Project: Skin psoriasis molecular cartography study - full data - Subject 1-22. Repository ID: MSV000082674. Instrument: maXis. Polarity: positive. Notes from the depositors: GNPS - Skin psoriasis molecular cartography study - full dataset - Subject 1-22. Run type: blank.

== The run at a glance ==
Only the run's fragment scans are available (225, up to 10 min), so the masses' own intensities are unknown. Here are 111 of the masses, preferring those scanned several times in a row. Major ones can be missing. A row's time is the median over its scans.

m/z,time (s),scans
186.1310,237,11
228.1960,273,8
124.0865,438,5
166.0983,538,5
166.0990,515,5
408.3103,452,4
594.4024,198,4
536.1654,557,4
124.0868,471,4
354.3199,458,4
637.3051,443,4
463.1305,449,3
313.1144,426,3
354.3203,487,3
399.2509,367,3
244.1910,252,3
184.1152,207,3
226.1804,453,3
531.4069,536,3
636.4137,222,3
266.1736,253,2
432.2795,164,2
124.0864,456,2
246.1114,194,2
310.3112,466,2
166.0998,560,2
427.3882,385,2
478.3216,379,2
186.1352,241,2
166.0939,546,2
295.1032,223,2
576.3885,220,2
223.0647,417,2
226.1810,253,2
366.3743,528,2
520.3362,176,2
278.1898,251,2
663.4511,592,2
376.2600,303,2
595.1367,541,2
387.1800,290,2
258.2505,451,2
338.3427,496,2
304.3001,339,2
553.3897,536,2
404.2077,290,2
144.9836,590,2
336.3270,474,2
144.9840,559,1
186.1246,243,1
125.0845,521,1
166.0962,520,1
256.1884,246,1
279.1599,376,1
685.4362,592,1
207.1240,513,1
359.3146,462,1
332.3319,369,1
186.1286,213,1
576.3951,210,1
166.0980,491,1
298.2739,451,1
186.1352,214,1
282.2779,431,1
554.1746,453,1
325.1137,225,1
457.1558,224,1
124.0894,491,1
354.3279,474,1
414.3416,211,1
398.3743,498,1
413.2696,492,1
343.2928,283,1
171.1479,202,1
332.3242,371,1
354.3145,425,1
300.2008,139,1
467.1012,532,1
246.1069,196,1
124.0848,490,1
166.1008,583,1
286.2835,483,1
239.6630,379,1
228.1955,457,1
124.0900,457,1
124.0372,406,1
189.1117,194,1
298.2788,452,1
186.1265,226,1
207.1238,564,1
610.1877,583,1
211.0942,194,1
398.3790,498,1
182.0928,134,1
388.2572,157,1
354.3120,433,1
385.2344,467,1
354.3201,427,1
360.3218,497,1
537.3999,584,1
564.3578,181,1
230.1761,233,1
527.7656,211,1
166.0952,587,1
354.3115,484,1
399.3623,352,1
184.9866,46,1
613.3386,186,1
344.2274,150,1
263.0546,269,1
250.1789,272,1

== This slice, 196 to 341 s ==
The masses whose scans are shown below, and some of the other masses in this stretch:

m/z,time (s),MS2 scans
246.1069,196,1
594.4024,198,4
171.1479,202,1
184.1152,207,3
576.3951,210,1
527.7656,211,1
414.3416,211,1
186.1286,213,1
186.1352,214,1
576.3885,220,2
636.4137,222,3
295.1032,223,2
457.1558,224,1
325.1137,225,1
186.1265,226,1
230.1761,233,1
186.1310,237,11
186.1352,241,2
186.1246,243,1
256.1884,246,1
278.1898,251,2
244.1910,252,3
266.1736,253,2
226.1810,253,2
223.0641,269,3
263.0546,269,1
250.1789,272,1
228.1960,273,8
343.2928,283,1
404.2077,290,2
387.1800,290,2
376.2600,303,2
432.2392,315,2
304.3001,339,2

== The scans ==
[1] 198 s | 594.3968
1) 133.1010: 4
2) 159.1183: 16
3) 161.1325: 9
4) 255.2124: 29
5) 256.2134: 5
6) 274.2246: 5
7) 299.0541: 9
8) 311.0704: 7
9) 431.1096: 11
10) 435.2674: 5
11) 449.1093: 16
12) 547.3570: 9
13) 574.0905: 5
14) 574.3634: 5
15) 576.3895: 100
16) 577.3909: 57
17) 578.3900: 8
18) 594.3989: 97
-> Ion formula probably C33H56NO8+. This scan alone may not settle the call. Confidence 0.77.
Fragment ions: 133.1010 C10H13+; 161.1325 C12H17+; 255.2124 C19H27+; 576.3895 C33H54NO7+ loss of H2O; 594.3989 precursor

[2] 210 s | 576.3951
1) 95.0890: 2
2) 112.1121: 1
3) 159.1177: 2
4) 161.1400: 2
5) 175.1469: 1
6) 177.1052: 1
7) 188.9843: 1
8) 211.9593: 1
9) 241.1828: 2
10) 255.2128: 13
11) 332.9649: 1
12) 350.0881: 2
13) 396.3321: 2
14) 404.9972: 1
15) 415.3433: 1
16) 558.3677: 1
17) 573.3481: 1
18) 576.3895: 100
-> Losses from the precursor: C6H12O6 to 396.3321. Low-mass fragments fit 161.1400 C6H17N4O+, 159.1177 C12H15+, 112.1121 C7H14N+.

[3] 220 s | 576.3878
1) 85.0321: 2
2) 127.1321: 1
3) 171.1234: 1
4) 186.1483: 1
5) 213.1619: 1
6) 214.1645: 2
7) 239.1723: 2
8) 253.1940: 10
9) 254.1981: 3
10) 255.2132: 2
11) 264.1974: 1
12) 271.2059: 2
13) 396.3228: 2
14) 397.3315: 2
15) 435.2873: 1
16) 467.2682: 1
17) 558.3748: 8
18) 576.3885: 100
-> Ion formula probably C33H54NO7+. Confidence 0.80.
Fragment ions: 186.1483 C10H20NO2+; 213.1619 C16H21+; 253.1940 C19H25+; 264.1974 C16H26NO2+; 271.2059 C19H27O+; 397.3315 C24H45O4+; 558.3748 C33H52NO6+ loss of H2O; 576.3885 precursor
Chance of each structure: 3beta-{O-glucopyranosyloxy}-22alphaN-spirosol-5-ene, CC1CCC2(NC1)OC1CC3C4CC=C5CC(OC6OC(CO)C(O)C(O)C6O)CCC5(C)C4CCC3(C)C1C2C as [M+H]+: 0.19; CC1CCC2(OC1)OC1CC3C4CC=C5CC(OC6OC7COC(C7O)C6O)CCC5(C)C4CCC3(C)C1C2C as [M+NH4]+: 0.05; none of these: 0.76

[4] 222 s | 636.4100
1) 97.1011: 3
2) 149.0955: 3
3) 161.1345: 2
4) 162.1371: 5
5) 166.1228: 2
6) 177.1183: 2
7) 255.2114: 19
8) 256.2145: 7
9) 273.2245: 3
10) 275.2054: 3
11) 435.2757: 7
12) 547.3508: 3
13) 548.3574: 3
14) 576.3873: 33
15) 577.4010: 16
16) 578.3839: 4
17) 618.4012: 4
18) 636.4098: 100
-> Ion formula probably C35H58NO9+. Confidence 0.55.
Fragment ions: 97.1011 C7H13+; 149.0955 C10H13O+; 166.1228 C10H16NO+; 255.2114 C19H27+; 435.2757 C25H39O6+; 548.3574 C31H50NO7+ loss of C4H8O2; 576.3873 C33H54NO7+ loss of C2H4O2; 577.4010 C33H55NO7+•; 578.3839 C33H54O8+•; 618.4012 C35H56NO8+ loss of H2O; 636.4098 precursor

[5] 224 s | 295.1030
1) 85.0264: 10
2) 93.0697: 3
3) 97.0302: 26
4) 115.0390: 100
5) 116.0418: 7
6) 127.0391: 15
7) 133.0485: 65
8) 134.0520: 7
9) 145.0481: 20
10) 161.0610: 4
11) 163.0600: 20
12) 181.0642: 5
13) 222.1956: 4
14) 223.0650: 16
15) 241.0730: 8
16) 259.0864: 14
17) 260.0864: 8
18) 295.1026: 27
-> C11H19O9+; most likely C11H18O9 as [M+H]+. No structure assigned. This scan alone may not settle the call. Confidence 0.73.
Fragment ions: 115.0390 C5H7O3+; 127.0391 C6H7O3+; 133.0485 C5H9O4+; 163.0600 C6H11O5+; 295.1026 precursor
Chance of each structure for C11H20O10 [M+H-H2O]+: Vicianose, OC1COC(OCC2OC(O)C(O)C(O)C2O)C(O)C1O: 0.10; none of these: 0.90

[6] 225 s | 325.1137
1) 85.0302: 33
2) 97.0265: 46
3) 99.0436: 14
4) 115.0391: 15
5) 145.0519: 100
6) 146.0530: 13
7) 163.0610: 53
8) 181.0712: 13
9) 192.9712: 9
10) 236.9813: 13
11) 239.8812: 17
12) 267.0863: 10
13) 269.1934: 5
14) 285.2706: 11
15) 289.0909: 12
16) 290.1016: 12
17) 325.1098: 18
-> Composition C12H21O10+; not identified further. Much of the strong signal is not assigned to this ion.

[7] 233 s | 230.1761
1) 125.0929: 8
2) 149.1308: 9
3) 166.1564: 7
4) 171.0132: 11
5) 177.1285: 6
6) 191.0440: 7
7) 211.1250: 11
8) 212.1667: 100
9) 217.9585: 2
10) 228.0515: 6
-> Composition C12H24NO3+; not identified further. This scan alone may not settle the call.

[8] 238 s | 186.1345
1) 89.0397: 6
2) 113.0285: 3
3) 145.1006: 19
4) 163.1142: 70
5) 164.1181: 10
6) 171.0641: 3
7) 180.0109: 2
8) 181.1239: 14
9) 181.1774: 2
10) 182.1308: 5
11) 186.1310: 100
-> No annotation.

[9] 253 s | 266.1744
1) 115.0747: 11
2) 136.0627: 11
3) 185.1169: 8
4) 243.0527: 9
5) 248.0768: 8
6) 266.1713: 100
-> Composition C13H25NNaO3+; not identified further. This ion alone may not settle the call.

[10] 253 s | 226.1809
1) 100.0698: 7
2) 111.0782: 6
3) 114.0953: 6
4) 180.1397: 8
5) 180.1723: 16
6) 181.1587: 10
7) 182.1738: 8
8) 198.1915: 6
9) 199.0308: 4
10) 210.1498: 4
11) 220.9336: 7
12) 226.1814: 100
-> Ion formula probably C13H24NO2+. This scan alone may not settle the call.

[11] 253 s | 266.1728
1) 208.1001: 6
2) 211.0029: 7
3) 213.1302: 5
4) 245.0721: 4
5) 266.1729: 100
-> Ion formula probably C15H24NO3+. This scan alone may not settle the call.

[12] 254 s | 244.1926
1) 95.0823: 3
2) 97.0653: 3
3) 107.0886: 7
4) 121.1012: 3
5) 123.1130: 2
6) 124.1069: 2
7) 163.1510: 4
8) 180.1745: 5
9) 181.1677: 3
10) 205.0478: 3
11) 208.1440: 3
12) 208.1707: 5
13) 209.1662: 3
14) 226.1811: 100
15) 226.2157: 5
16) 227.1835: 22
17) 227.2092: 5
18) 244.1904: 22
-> C13H26NO3+; most likely C13H25NO3 as [M+H]+. No structure assigned. This scan alone may not settle the call. Confidence 0.83.
Fragment ions: 180.1745 C12H22N+ loss of CH2O2 + H2O; 208.1707 C13H22NO+ loss of 2 H2O; 226.1811 C13H24NO2+ loss of H2O; 244.1904 precursor
Chance of each structure for C13H25NO3 [M+H]+: 12-formamidododecanoic acid, O=CNCCCCCCCCCCCC(=O)O: 0.16; N-Undecanoylglycine, CCCCCCCCCCC(=O)NCC(=O)O: 0.08; none of these: 0.76

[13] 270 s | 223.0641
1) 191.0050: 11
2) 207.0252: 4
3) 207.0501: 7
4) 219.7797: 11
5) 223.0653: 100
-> Ion formula probably C9H19S3+.

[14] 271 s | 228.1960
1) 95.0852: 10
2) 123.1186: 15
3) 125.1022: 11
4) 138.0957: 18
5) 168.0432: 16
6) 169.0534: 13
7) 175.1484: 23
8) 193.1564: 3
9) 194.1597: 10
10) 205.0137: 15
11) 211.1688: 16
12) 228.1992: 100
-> Losses from the precursor: NH3 to 211.1688. Low-mass fragments fit 95.0852 C7H11+.

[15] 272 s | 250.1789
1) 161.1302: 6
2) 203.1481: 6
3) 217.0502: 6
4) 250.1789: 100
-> Ion formula probably C13H25NNaO2+. This ion alone may not settle the call.

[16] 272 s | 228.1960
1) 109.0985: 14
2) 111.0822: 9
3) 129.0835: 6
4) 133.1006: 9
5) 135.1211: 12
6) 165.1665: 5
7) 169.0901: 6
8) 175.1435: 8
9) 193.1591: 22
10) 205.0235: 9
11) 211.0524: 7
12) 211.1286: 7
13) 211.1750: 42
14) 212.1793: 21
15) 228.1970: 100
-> Ion formula probably C13H26NO2+.

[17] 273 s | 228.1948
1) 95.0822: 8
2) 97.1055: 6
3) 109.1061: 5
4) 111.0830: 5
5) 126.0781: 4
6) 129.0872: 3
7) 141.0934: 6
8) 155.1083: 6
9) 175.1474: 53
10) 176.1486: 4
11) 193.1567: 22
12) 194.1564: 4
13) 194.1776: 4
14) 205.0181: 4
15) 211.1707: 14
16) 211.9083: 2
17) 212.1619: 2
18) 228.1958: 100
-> Composition C13H26NO2+; not identified further. This scan alone may not settle the call.

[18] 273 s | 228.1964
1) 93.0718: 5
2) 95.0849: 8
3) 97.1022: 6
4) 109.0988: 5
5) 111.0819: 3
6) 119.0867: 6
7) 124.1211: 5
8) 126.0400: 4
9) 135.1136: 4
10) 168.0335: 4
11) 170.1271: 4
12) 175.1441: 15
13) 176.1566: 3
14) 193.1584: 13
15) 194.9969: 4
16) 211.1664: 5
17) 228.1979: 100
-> Losses from the precursor: H2O + NH3 to 193.1584. Low-mass fragments fit 97.1022 C7H13+.

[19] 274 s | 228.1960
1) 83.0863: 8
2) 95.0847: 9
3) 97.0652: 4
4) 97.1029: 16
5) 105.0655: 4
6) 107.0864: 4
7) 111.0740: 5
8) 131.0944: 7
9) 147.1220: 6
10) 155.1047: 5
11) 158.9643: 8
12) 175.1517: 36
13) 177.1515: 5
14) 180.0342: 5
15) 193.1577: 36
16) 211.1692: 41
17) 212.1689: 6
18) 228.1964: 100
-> C13H26NO2+; most likely C13H25NO2 as [M+H]+. No structure assigned. This scan alone may not settle the call. Confidence 0.90.
Fragment ions: 83.0863 C6H11+; 95.0847 C7H11+; 97.0652 C6H9O+; 107.0864 C8H11+; 177.1515 C12H19N+•; 193.1577 C13H21O+ loss of H2O + NH3; 211.1692 C13H23O2+ loss of NH3; 228.1964 precursor
Chance of each structure for C13H25NO2 [M+H]+: 13-aminotridec-8-enoic acid, NCCCCC=CCCCCCCC(=O)O: 0.35; none of these: 0.65

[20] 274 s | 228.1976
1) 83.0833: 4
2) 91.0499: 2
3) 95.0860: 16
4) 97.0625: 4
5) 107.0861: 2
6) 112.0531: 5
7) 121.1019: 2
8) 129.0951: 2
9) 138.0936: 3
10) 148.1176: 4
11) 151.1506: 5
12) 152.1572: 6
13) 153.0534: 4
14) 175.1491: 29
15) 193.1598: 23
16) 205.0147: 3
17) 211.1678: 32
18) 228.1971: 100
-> Losses from the precursor: H2O + NH3 to 193.1598. Low-mass fragments fit 95.0860 C7H11+.

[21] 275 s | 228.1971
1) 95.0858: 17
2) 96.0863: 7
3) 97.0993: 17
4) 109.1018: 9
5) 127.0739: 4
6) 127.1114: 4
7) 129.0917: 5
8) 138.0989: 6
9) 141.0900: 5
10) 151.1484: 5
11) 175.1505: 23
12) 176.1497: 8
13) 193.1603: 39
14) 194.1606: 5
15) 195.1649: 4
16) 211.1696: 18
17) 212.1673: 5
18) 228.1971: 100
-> Composition C13H26NO2+; not identified further.

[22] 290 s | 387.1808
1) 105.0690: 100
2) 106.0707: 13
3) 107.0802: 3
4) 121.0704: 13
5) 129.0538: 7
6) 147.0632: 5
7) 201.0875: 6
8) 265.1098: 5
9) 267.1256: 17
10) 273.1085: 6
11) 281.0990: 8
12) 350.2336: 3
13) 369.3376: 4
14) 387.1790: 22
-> C22H27O6+; most likely C22H26O6 as [M+H]+. No structure assigned. This scan alone may not settle the call. Confidence 0.77.
Fragment ions: 105.0690 C8H9+; 129.0538 C6H9O3+; 387.1790 precursor
Chance of each structure for C22H26O6 [M+H]+: Cc1ccc(C2OC3COC(c4ccc(C)cc4)OC3C(C(O)CO)O2)cc1: 0.42; Cc1ccccc1C1OC2COC(c3ccccc3C)OC2C(C(O)CO)O1: 0.06; Cc1ccc(C2OCC(C3OC(c4ccc(C)cc4)OC3C(O)CO)O2)cc1: 0.03; Cc1ccc(C2OCC(C(O)C(O)C3COC(c4ccc(C)cc4)O3)O2)cc1: 0.03; none of these: 0.46

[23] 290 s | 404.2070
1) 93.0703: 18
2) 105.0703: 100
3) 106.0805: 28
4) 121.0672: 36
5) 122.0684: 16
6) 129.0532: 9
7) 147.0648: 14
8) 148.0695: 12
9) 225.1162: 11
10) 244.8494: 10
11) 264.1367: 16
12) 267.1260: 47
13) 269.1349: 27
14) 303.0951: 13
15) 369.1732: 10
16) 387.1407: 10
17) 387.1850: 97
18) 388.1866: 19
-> Comes out with scan 22, and together they fit one molecule, C22H26O6, as [M+H]+ there and [M+NH4]+ here. The ion is then C22H30NO6+.

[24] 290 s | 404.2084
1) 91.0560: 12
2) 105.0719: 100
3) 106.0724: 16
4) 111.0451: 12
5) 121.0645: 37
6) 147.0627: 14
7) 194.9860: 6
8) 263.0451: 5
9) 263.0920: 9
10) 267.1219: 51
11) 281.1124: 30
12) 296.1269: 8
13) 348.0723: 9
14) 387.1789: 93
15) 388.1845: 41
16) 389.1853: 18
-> Appears at about the same time as scan 22, and the two masses fit one molecule, C22H26O6, as [M+H]+ there and [M+NH4]+ here. That would make the ion C22H30NO6+.

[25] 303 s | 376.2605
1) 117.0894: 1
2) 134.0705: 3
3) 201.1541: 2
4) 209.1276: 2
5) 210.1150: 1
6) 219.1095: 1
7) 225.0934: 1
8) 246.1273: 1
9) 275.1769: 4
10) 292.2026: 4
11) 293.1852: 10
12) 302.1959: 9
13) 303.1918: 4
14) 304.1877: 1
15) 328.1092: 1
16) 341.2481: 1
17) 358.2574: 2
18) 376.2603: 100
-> [M+H]+ of C21H33N3O3; best candidate, uncertain: CC(C)(C)C(=O)Nc1cc(NC(=O)C(C)(C)C)cc(NC(=O)C(C)(C)C)c1. This scan alone may not settle the call. Confidence 0.60.
Fragment ions: 134.0705 C7H8N3+; 209.1276 C11H17N2O2+; 275.1769 C16H23N2O2+; 292.2026 C16H26N3O2+ loss of C5H8O; 293.1852 C16H25N2O3+ loss of C5H9N; 303.1918 C17H25N3O2+•; 341.2481 C21H31N3O+•; 376.2603 precursor
Chance of each structure for C21H33N3O3 [M+H]+: CC(C)(C)C(=O)Nc1cc(NC(=O)C(C)(C)C)cc(NC(=O)C(C)(C)C)c1: 0.60; none of these: 0.40

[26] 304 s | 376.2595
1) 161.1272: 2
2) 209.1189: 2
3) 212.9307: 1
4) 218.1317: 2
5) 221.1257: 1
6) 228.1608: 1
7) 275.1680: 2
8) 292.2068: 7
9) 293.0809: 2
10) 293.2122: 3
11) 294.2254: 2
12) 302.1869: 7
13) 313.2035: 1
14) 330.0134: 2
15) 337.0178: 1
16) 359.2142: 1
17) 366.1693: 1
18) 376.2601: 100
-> Ion formula probably C21H34N3O3+. This scan alone may not settle the call.

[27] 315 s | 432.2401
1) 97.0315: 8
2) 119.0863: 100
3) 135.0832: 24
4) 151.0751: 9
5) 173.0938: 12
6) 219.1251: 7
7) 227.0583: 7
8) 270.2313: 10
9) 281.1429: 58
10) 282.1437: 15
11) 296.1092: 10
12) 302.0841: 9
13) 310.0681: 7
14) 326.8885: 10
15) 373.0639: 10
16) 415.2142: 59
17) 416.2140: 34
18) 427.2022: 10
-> Ion formula probably C24H34NO6+. This scan alone may not settle the call. Confidence 0.90.
Fragment ions: 119.0863 C9H11+; 151.0751 C9H11O2+; 281.1429 C18H19NO2+•; 415.2142 C24H31O6+ loss of NH3

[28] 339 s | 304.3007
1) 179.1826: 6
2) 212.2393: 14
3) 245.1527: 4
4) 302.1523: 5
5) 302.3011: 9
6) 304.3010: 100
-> Composition C21H38N+; not identified further. This scan alone may not settle the call.

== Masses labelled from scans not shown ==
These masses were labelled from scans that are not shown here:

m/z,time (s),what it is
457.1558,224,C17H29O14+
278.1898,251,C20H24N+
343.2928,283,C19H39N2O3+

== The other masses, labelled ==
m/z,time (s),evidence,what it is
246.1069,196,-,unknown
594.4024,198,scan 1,tentatively C33H56NO8+
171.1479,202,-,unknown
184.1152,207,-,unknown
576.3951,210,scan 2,unknown
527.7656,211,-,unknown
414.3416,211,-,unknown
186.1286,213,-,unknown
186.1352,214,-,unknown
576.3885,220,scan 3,tentatively C33H54NO7+
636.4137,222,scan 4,tentatively C35H58NO9+
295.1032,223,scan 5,probably C11H18O9 [M+H]+
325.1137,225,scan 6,probably C12H21O10+ (the spectrum may be mixed)
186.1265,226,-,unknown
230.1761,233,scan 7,probably C12H24NO3+
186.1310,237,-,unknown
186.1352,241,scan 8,unknown
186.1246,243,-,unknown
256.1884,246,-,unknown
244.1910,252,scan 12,probably C13H25NO3 [M+H]+
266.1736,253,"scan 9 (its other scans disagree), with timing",probably [M+Na]+ of the molecule that gives 244.1910 (C13H25NO3)
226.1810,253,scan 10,tentatively C13H24NO2+
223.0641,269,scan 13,tentatively C9H19S3+
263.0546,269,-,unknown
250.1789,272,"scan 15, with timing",probably [M+Na]+ of the molecule that gives 228.1960 (C13H25NO2)
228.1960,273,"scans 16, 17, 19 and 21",probably C13H25NO2 [M+H]+
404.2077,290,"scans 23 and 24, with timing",probably [M+NH4]+ of the molecule that gives 387.1800 (C22H26O6)
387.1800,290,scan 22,probably C22H26O6 [M+H]+
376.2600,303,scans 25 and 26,"tentatively CC(C)(C)C(=O)Nc1cc(NC(=O)C(C)(C)C)cc(NC(=O)C(C)(C)C)c1, C21H33N3O3 [M+H]+, usually a lab contaminant"
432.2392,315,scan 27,tentatively C24H34NO6+
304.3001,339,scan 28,probably C21H38N+

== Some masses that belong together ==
- At 252 s, 2 masses probably come from one molecule, C13H25NO3: 244.1910 [M+H]+ and 266.1736 [M+Na]+.
- At 273 s, 2 masses probably come from one molecule, C13H25NO2: 228.1960 [M+H]+ and 250.1789 [M+Na]+.
- At 290 s, 2 masses probably come from one molecule, C22H26O6: 387.1800 [M+H]+ and 404.2077 [M+NH4]+.